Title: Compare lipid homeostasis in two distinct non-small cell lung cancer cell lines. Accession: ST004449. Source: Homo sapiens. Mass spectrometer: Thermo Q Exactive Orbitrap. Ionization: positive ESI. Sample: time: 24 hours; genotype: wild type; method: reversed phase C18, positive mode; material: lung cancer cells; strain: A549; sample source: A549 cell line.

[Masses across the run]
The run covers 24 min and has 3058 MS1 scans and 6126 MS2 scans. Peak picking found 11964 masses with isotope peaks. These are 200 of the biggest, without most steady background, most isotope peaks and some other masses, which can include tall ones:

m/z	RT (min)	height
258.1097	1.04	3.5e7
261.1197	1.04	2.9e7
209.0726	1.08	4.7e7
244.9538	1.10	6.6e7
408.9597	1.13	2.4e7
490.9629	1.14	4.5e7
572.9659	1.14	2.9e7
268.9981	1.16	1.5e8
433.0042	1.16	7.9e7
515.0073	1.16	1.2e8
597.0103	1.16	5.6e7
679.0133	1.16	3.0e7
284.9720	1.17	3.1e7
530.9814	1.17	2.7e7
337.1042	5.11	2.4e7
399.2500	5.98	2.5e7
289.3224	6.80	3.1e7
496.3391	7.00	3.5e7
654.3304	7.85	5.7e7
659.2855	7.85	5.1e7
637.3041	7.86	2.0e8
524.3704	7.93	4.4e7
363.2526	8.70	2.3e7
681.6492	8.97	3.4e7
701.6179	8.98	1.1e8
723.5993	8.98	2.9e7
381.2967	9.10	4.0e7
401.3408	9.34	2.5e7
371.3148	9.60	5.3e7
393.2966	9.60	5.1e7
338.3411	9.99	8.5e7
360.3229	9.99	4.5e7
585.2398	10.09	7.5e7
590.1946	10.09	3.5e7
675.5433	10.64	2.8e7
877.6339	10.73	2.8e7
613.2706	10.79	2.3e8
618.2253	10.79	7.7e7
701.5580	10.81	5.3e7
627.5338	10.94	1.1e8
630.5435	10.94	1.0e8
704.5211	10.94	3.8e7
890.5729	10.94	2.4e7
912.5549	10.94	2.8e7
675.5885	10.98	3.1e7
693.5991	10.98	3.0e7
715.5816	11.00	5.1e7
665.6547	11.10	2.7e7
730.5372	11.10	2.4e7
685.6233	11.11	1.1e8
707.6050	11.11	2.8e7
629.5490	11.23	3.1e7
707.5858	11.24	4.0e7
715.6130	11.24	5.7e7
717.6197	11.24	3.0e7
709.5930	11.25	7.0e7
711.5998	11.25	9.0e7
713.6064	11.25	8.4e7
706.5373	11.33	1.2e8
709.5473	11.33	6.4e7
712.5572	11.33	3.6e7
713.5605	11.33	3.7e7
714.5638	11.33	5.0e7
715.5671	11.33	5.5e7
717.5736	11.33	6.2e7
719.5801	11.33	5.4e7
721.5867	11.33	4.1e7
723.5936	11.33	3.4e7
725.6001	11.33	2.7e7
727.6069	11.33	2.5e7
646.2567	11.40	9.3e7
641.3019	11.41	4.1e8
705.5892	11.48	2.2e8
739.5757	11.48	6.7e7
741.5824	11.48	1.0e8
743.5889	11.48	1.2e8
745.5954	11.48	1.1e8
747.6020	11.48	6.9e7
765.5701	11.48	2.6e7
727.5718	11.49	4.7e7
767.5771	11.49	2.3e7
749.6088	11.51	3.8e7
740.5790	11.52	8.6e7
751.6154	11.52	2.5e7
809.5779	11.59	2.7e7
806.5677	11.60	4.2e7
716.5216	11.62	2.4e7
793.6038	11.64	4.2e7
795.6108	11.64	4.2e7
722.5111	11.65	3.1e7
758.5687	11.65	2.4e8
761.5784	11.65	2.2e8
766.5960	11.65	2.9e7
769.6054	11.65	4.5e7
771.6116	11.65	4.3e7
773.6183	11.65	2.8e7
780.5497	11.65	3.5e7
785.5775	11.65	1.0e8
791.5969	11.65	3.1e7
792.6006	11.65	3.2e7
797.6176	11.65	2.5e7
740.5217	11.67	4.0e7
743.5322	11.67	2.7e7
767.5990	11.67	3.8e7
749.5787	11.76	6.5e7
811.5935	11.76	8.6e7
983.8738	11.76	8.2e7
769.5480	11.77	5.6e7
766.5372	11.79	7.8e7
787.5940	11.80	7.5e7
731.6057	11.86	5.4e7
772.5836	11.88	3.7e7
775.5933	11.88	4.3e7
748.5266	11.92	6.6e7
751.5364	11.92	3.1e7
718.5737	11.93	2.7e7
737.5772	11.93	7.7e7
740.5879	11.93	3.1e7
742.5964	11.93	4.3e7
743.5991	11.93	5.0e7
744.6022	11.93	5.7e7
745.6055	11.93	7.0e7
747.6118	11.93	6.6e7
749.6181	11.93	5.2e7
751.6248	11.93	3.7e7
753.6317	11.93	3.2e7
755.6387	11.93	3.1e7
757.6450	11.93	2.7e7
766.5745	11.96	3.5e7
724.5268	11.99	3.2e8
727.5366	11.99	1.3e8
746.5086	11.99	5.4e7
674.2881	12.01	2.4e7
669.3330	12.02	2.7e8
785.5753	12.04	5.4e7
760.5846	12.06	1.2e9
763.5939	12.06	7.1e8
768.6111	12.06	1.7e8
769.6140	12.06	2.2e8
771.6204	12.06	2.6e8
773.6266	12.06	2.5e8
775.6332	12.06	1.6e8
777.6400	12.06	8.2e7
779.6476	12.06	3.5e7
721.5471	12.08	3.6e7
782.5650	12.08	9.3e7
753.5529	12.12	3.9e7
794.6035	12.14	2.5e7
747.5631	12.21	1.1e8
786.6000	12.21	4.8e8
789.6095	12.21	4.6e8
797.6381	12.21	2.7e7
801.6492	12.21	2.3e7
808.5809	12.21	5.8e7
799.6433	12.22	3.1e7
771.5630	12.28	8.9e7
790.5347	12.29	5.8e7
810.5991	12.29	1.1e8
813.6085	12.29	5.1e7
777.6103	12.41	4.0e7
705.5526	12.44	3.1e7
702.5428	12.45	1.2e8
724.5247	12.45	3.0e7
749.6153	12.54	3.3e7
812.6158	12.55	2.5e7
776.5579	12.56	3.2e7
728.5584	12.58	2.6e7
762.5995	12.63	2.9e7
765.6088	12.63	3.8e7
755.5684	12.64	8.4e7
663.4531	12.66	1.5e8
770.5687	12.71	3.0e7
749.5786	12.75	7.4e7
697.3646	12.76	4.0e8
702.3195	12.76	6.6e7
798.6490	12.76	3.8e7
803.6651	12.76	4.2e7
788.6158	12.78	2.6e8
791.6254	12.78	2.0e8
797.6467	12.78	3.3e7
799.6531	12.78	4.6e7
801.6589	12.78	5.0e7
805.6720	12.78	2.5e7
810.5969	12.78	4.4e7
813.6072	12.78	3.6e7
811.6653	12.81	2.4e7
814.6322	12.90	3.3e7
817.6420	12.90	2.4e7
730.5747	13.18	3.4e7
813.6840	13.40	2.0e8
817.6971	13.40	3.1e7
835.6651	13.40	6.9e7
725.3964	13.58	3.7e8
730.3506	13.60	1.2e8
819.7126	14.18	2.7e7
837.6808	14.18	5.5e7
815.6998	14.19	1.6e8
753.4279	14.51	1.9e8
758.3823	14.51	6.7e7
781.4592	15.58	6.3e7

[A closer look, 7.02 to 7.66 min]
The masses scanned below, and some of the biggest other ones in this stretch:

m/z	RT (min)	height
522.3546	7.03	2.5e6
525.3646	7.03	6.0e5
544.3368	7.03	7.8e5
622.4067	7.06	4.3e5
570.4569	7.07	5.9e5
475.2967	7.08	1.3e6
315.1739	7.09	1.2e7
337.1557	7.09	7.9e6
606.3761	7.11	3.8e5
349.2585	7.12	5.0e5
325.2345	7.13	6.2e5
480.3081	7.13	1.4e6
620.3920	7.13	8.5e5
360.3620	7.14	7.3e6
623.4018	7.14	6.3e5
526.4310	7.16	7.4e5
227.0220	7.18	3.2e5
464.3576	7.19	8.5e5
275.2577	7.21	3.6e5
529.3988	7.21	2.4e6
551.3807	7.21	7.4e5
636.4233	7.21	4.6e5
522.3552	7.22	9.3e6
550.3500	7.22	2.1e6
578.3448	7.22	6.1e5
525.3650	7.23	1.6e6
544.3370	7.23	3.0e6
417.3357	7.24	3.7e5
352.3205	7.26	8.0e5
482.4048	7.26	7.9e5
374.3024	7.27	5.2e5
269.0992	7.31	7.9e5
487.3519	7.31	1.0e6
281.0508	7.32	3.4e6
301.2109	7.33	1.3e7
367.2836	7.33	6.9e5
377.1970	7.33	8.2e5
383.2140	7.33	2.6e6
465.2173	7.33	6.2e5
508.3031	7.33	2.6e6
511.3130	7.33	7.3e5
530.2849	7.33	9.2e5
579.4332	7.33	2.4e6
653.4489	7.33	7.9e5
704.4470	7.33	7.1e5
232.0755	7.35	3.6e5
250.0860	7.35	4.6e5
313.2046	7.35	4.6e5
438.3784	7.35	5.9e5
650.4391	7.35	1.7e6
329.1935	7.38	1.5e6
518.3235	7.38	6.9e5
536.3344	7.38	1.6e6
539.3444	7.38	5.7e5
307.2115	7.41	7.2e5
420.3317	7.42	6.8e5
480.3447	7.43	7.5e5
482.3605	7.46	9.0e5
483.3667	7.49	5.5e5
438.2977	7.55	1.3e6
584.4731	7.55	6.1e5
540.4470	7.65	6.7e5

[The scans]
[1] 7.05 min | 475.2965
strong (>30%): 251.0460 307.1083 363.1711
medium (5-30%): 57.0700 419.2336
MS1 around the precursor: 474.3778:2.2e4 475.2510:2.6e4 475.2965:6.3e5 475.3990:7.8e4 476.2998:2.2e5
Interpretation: Tentatively bis(2,4-ditert-butylphenyl) hydrogen phosphate, CC(C)(C)c1ccc(OP(=O)(O)Oc2ccc(C(C)(C)C)cc2C(C)(C)C)c(C(C)(C)C)c1 (C28H43O4P, [M+H]+). Likely class: Organic phosphoric acids and derivatives.
Peak formulas, by exact mass: m/z 419.2336 C24H36O4P+ loss of C4H8 | m/z 363.1711 C20H28O4P+ | m/z 307.1083 C16H20O4P+ | m/z 251.0460 C12H12O4P+ | m/z 57.0700 C4H9+
Ranked candidates for C28H43O4P [M+H]+: bis(2,4-ditert-butylphenyl) hydrogen phosphate, CC(C)(C)c1ccc(OP(=O)(O)Oc2ccc(C(C)(C)C)cc2C(C)(C)C)c(C(C)(C)C)c1: 58% | none of these: 42%

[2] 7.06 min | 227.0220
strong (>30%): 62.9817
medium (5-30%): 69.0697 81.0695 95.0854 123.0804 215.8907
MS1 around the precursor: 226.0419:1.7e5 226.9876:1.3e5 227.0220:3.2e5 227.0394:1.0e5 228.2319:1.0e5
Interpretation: Low-mass fragments fit 69.0697 C5H9+. The spectrum may be mixed.

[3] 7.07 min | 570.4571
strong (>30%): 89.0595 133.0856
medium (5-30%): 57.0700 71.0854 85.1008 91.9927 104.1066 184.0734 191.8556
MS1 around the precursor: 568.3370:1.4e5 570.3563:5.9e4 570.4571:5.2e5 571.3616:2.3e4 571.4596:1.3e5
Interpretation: Ion formula probably C29H64NO9+.
Peak formulas, by exact mass: m/z 133.0856 C6H13O3+ | m/z 89.0595 C4H9O2+ | m/z 85.1008 C6H13+ | m/z 71.0854 C5H11+ | m/z 57.0700 C4H9+

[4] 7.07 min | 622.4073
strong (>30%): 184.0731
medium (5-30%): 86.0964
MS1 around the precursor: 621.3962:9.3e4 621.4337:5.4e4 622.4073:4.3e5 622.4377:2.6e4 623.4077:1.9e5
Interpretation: Probably PC 23:1;O, C31H60NO9P, as [M+H]+.
Peak formulas, by exact mass: m/z 184.0731 C5H15NO4P+ | m/z 86.0964 C5H12N+

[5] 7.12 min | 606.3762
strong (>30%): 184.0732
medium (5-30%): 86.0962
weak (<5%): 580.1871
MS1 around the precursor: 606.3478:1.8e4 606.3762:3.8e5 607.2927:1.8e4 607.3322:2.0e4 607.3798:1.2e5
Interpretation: Ion formula probably C30H57NO9P+. Likely class: Glycerophospholipids.
Peak formulas, by exact mass: m/z 184.0732 C5H15NO4P+ | m/z 86.0962 C5H12N+

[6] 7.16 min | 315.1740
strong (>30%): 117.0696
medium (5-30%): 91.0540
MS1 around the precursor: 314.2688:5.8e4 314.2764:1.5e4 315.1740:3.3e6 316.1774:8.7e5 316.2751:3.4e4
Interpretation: Ion formula probably C23H23O+.
Peak formulas, by exact mass: m/z 117.0696 C9H9+ | m/z 91.0540 C7H7+

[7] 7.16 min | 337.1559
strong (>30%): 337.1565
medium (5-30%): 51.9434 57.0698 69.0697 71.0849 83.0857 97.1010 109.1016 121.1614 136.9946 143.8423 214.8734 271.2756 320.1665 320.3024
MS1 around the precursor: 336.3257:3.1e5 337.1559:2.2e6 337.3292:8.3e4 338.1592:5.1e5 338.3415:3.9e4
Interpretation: Ion formula probably C23H22NaO+. Another ion of the same compound would help confirm this.

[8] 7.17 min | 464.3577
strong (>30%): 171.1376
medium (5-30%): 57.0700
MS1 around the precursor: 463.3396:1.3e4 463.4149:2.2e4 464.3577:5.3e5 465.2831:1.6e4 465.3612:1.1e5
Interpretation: Likely Tetraethylene glycol di(2-ethylhexanoate), CCCCC(CC)C(=O)OCCOCCOCCOCCOC(=O)C(CC)CCCC or a close isomer (C24H46O7, [M+NH4]+).
Peak formulas, by exact mass: m/z 171.1376 C10H19O2+ | m/z 57.0700 C4H9+
Ranked candidates for C24H46O7 [M+NH4]+: Tetraethylene glycol di(2-ethylhexanoate), CCCCC(CC)C(=O)OCCOCCOCCOCCOC(=O)C(CC)CCCC: 49% | CCCCCCCC(=O)OCCOCCOCCOCCOC(=O)C(CC)CCCC: 6% | CC(C)CCCCC(=O)OCCOCCOCCOCCOC(=O)CCCCC(C)C: 6% | 2-[2-[2-(2-octanoyloxyethoxy)ethoxy]ethoxy]ethyl octanoate, CCCCCCCC(=O)OCCOCCOCCOCCOC(=O)CCCCCCC: 4% | none of these: 35%

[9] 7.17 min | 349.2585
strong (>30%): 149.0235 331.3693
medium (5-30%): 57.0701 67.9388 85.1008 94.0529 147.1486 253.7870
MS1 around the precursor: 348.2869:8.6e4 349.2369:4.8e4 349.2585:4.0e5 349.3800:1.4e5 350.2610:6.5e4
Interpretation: Ion formula probably C18H37O6+. This scan alone may not settle the call. Much of the strong signal is not assigned to this ion.

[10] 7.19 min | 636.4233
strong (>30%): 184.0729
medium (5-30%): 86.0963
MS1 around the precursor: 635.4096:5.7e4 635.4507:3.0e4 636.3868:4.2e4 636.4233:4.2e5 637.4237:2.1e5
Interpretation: Ion C32H63NO9P+, likely [M+H]+ of C32H62NO9P; structure open. Likely class: Glycerophospholipids.
Peak formulas, by exact mass: m/z 184.0729 C5H15NO4P+ | m/z 86.0963 C5H12N+

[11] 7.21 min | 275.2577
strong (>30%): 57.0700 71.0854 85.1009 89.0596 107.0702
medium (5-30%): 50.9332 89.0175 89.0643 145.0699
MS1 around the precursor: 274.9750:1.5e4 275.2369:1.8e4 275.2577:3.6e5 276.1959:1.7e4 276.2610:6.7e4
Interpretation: Likely 2-(2-dodecoxyethoxy)ethanol, CCCCCCCCCCCCOCCOCCO or a close isomer (C16H34O3, [M+H]+). Likely class: Organooxygen compounds.
Peak formulas, by exact mass: m/z 107.0702 C4H11O3+ | m/z 85.1009 C6H13+ | m/z 71.0854 C5H11+ | m/z 57.0700 C4H9+

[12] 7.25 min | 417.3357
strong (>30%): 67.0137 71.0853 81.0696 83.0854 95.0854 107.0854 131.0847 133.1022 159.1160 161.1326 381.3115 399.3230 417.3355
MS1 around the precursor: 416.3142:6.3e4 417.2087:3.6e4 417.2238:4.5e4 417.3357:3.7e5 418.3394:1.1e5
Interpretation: Ion formula C27H45O3+; adduct and structure open. Likely class: Steroids and steroid derivatives.
Peak formulas, by exact mass: m/z 417.3355 C27H45O3+ precursor | m/z 161.1326 C12H17+ | m/z 159.1160 C12H15+ | m/z 131.0847 C10H11+ | m/z 107.0854 C8H11+ | m/z 95.0854 C7H11+ | m/z 83.0854 C6H11+ | m/z 81.0696 C6H9+ | m/z 71.0853 C5H11+
Ranked candidates: Calcitriol, C=C1C(=CC=C2CCCC3(C)C2CCC3C(C)CCCC(C)(C)O)CC(O)CC1O as [M+H]+: 25% | Secalciferol, C=C1CCC(O)CC1=CC=C1CCCC2(C)C1CCC2C(C)CCC(O)C(C)(C)O as [M+H]+: 7% | 7-keto-25-hydroxycholesterol, CC(CCCC(C)(C)O)C1CCC2C3C(=O)C=C4CC(O)CCC4(C)C3CCC12C as [M+H]+: 5% | cholest-7-en-3beta,5alpha,6alpha,9alpha-tetrol, CC(C)CCCC(C)C1CCC2C3=CC(O)C4(O)CC(O)CCC4(C)C3(O)CCC21C as [M+H-H2O]+: 4% | CC(C)CCC(O)C(C)(O)C1CCC2C3CC(=O)C4CC(O)CCC4(C)C3CCC21C as [M+H-H2O]+: 4% | none of these: 55%

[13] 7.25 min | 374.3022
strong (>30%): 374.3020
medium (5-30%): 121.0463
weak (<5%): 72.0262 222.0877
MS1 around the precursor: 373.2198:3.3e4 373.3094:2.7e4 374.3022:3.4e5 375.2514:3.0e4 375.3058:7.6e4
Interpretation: Ion formula C22H41NNaO2+; adduct and structure open. Another ion of the same compound would help confirm this.

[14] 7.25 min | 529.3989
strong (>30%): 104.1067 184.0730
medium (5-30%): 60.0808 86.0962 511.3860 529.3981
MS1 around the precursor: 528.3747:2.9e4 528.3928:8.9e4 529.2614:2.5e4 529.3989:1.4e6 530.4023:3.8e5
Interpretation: Candidate ion formulas, none certain: C32H53N2O4+ 0.83; C25H58N2O7P+ 0.14. The first would be C32H52N2O4 as [M+H]+. If C32H53N2O4+: assigned product ions: 104.1067 C5H14NO+, 86.0962 C5H12N+, 60.0808 C3H10N+.

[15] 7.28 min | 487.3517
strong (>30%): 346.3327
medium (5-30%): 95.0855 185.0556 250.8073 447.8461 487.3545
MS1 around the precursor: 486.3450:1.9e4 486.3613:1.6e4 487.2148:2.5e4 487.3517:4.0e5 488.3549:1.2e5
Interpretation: Candidate ion formulas, none certain: C29H47N2O4+ 0.20. Mass differences fit C2H8NO4P to 346.3327. Low-mass fragments fit 95.0855 C7H11+.

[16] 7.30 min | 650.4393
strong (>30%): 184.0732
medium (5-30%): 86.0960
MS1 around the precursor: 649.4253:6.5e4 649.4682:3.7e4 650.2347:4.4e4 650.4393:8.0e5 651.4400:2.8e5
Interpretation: Tentatively the lipid PC 25:1;O (C33H65NO9P, [M]+).
Peak formulas, by exact mass: m/z 184.0732 C5H15NO4P+ | m/z 86.0960 C5H12N+

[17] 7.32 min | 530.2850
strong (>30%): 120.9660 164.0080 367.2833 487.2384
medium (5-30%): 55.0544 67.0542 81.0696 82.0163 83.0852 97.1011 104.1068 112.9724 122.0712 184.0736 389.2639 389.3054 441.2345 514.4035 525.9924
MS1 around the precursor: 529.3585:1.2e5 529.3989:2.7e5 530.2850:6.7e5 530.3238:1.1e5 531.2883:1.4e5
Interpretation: Ion formula C24H46NNaO8P+; adduct and structure open. Likely class: Glycerophospholipids.
Peak formulas, by exact mass: m/z 389.2639 C22H38NaO4+ | m/z 367.2833 C22H39O4+ | m/z 164.0080 C2H8NNaO4P+ | m/z 104.1068 C5H14NO+ | m/z 97.1011 C7H13+ | m/z 83.0852 C6H11+ | m/z 81.0696 C6H9+ | m/z 67.0542 C5H7+ | m/z 55.0544 C4H7+

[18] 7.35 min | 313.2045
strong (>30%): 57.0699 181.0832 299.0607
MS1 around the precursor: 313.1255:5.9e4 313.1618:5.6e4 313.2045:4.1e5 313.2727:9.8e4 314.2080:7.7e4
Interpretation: Likely siloxane background ion.

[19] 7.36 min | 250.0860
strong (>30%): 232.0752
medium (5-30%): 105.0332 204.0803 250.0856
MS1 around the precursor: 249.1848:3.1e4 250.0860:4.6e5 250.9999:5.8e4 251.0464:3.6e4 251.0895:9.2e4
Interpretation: Tentatively 2-Cyano-3,3-diphenylacrylic acid, N#CC(C(=O)O)=C(c1ccccc1)c1ccccc1 (C16H11NO2, [M+H]+).
Peak formulas, by exact mass: m/z 250.0856 C16H12NO2+ precursor | m/z 232.0752 C16H10NO+ loss of H2O | m/z 204.0803 C15H10N+ loss of CH2O2 | m/z 105.0332 C7H5O+
Ranked candidates for C16H11NO2 [M+H]+: 2-Cyano-3,3-diphenylacrylic acid, N#CC(C(=O)O)=C(c1ccccc1)c1ccccc1: 68% | none of these: 32%

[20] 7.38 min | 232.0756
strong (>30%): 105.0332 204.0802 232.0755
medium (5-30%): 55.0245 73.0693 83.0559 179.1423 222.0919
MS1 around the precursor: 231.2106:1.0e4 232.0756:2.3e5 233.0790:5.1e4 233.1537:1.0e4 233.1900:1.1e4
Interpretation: Appears at about the same time as scan 19, and the two masses fit one molecule, C16H11NO2, as [M+H]+ there and [M+H-H2O]+ here. That would make the ion C16H10NO+.
Peak formulas, by exact mass: m/z 232.0755 C16H10NO+ precursor | m/z 204.0802 C15H10N+ loss of CO | m/z 105.0332 C7H5O+
Ranked candidates for C16H11NO2 [M+H-H2O]+: Benzoxiquine, O=C(Oc1cccc2cccnc12)c1ccccc1: 13% | none of these: 87%

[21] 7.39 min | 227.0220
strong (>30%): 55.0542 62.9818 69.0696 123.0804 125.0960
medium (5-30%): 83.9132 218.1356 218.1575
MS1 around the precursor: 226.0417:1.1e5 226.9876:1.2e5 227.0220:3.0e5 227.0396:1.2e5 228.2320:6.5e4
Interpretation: Low-mass fragments fit 69.0696 C5H9+, 55.0542 C4H7+. The spectrum may be mixed.

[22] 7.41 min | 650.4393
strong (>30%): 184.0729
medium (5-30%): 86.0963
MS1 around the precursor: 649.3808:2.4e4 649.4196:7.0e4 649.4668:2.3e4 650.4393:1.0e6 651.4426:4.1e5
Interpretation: Tentatively the lipid PC 25:1;O (C33H65NO9P, [M]+).
Peak formulas, by exact mass: m/z 184.0729 C5H15NO4P+ | m/z 86.0963 C5H12N+

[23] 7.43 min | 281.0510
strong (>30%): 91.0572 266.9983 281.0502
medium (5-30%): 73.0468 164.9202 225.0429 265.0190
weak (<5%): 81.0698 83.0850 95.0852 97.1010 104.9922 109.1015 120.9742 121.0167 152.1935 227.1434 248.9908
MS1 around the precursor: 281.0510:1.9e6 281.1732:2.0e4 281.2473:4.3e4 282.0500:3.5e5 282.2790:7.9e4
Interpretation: Likely siloxane background ion.

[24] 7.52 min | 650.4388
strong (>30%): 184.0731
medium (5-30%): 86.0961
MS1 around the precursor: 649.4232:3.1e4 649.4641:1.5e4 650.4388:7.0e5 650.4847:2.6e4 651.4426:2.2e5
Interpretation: Tentatively the lipid PC 25:1;O (C33H65NO9P, [M]+).
Peak formulas, by exact mass: m/z 184.0731 C5H15NO4P+ | m/z 86.0961 C5H12N+

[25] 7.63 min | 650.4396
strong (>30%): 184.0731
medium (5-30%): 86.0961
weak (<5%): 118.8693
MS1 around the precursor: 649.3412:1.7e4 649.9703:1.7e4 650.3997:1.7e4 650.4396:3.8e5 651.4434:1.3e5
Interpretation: Probably PC 25:1;O, C33H64NO9P, as [M+H]+.
Peak formulas, by exact mass: m/z 184.0731 C5H15NO4P+ | m/z 86.0961 C5H12N+

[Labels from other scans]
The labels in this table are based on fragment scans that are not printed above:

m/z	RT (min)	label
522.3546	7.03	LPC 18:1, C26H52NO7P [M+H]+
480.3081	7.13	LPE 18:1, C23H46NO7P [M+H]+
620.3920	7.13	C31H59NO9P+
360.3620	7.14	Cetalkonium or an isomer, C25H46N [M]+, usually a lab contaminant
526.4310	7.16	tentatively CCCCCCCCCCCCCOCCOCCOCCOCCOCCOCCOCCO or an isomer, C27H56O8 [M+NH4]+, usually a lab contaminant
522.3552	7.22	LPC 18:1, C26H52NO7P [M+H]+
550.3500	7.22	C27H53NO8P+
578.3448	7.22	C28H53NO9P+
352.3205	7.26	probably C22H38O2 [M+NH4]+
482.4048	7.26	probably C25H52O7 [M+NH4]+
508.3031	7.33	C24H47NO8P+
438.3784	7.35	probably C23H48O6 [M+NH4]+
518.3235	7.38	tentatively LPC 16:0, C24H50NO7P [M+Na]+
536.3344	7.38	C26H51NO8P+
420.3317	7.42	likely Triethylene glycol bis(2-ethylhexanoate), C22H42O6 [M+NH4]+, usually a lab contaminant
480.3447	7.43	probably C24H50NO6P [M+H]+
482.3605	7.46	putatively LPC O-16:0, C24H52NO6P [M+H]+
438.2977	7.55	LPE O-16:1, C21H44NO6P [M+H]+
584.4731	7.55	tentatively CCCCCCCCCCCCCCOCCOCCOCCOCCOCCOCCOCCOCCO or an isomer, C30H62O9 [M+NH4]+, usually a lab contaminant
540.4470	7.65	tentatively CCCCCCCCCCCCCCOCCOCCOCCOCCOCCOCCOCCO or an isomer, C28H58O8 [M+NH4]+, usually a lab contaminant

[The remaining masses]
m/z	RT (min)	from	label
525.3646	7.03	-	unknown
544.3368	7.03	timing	probably [M+Na]+ of the molecule that gives 522.3546 (LPC 18:1)
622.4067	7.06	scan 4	likely PC 23:1;O, C31H60NO9P [M+H]+
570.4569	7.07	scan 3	tentatively C29H64NO9+
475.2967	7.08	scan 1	tentatively bis(2,4-ditert-butylphenyl) hydrogen phosphate, C28H43O4P [M+H]+, usually a lab contaminant
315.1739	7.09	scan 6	tentatively C23H23O+
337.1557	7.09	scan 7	tentatively C23H22NaO+
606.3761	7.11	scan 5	tentatively C30H57NO9P+
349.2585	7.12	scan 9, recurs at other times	tentatively C18H37O6+ (the spectrum may be mixed) (perhaps background, or a peak's tail)
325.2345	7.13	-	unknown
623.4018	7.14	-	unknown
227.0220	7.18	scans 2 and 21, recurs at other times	unknown (perhaps background, or a peak's tail)
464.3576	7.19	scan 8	likely Tetraethylene glycol di(2-ethylhexanoate) or an isomer, C24H46O7 [M+NH4]+, usually a lab contaminant
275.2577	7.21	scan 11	likely 2-(2-dodecoxyethoxy)ethanol or an isomer, C16H34O3 [M+H]+, usually a lab contaminant
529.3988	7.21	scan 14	unknown
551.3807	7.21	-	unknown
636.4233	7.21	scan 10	probably C32H62NO9P [M+H]+
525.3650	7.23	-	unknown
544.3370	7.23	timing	probably [M+Na]+ of the molecule that gives 522.3552 (LPC 18:1)
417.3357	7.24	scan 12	C27H45O3+
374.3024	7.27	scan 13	probably C22H41NNaO2+
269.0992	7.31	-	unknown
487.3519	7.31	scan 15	unknown
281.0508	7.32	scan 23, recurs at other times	probably a siloxane background ion (perhaps background, or a peak's tail)
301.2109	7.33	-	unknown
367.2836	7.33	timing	probably an in-source fragment of the molecule that gives 530.2849 (C24H46NNaO8P+)
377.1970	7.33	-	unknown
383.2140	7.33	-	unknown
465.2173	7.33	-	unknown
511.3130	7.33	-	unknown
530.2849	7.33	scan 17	C24H46NNaO8P+
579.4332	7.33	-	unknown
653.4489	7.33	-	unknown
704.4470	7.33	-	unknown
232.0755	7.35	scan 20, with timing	probably [M+H-H2O]+ of the molecule that gives 250.0860 (tentatively 2-Cyano-3,3-diphenylacrylic acid)
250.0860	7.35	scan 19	tentatively 2-Cyano-3,3-diphenylacrylic acid, C16H11NO2 [M+H]+
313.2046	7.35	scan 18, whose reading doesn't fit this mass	unknown
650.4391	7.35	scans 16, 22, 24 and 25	likely PC 25:1;O, C33H64NO9P [M+H]+
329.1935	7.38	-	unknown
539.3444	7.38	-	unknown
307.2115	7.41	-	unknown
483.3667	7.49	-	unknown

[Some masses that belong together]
- At 7.03 min, 2 masses probably come from one molecule, LPC 18:1 (C26H52NO7P): 522.3546 [M+H]+ and 544.3368 [M+Na]+.
- At 7.22 min, 2 masses probably come from one molecule, LPC 18:1 (C26H52NO7P): 522.3552 [M+H]+ and 544.3370 [M+Na]+.
- At 7.35 min, 2 masses probably come from one molecule, tentatively 2-Cyano-3,3-diphenylacrylic acid (C16H11NO2): 250.0860 [M+H]+ and 232.0755 [M+H-H2O]+.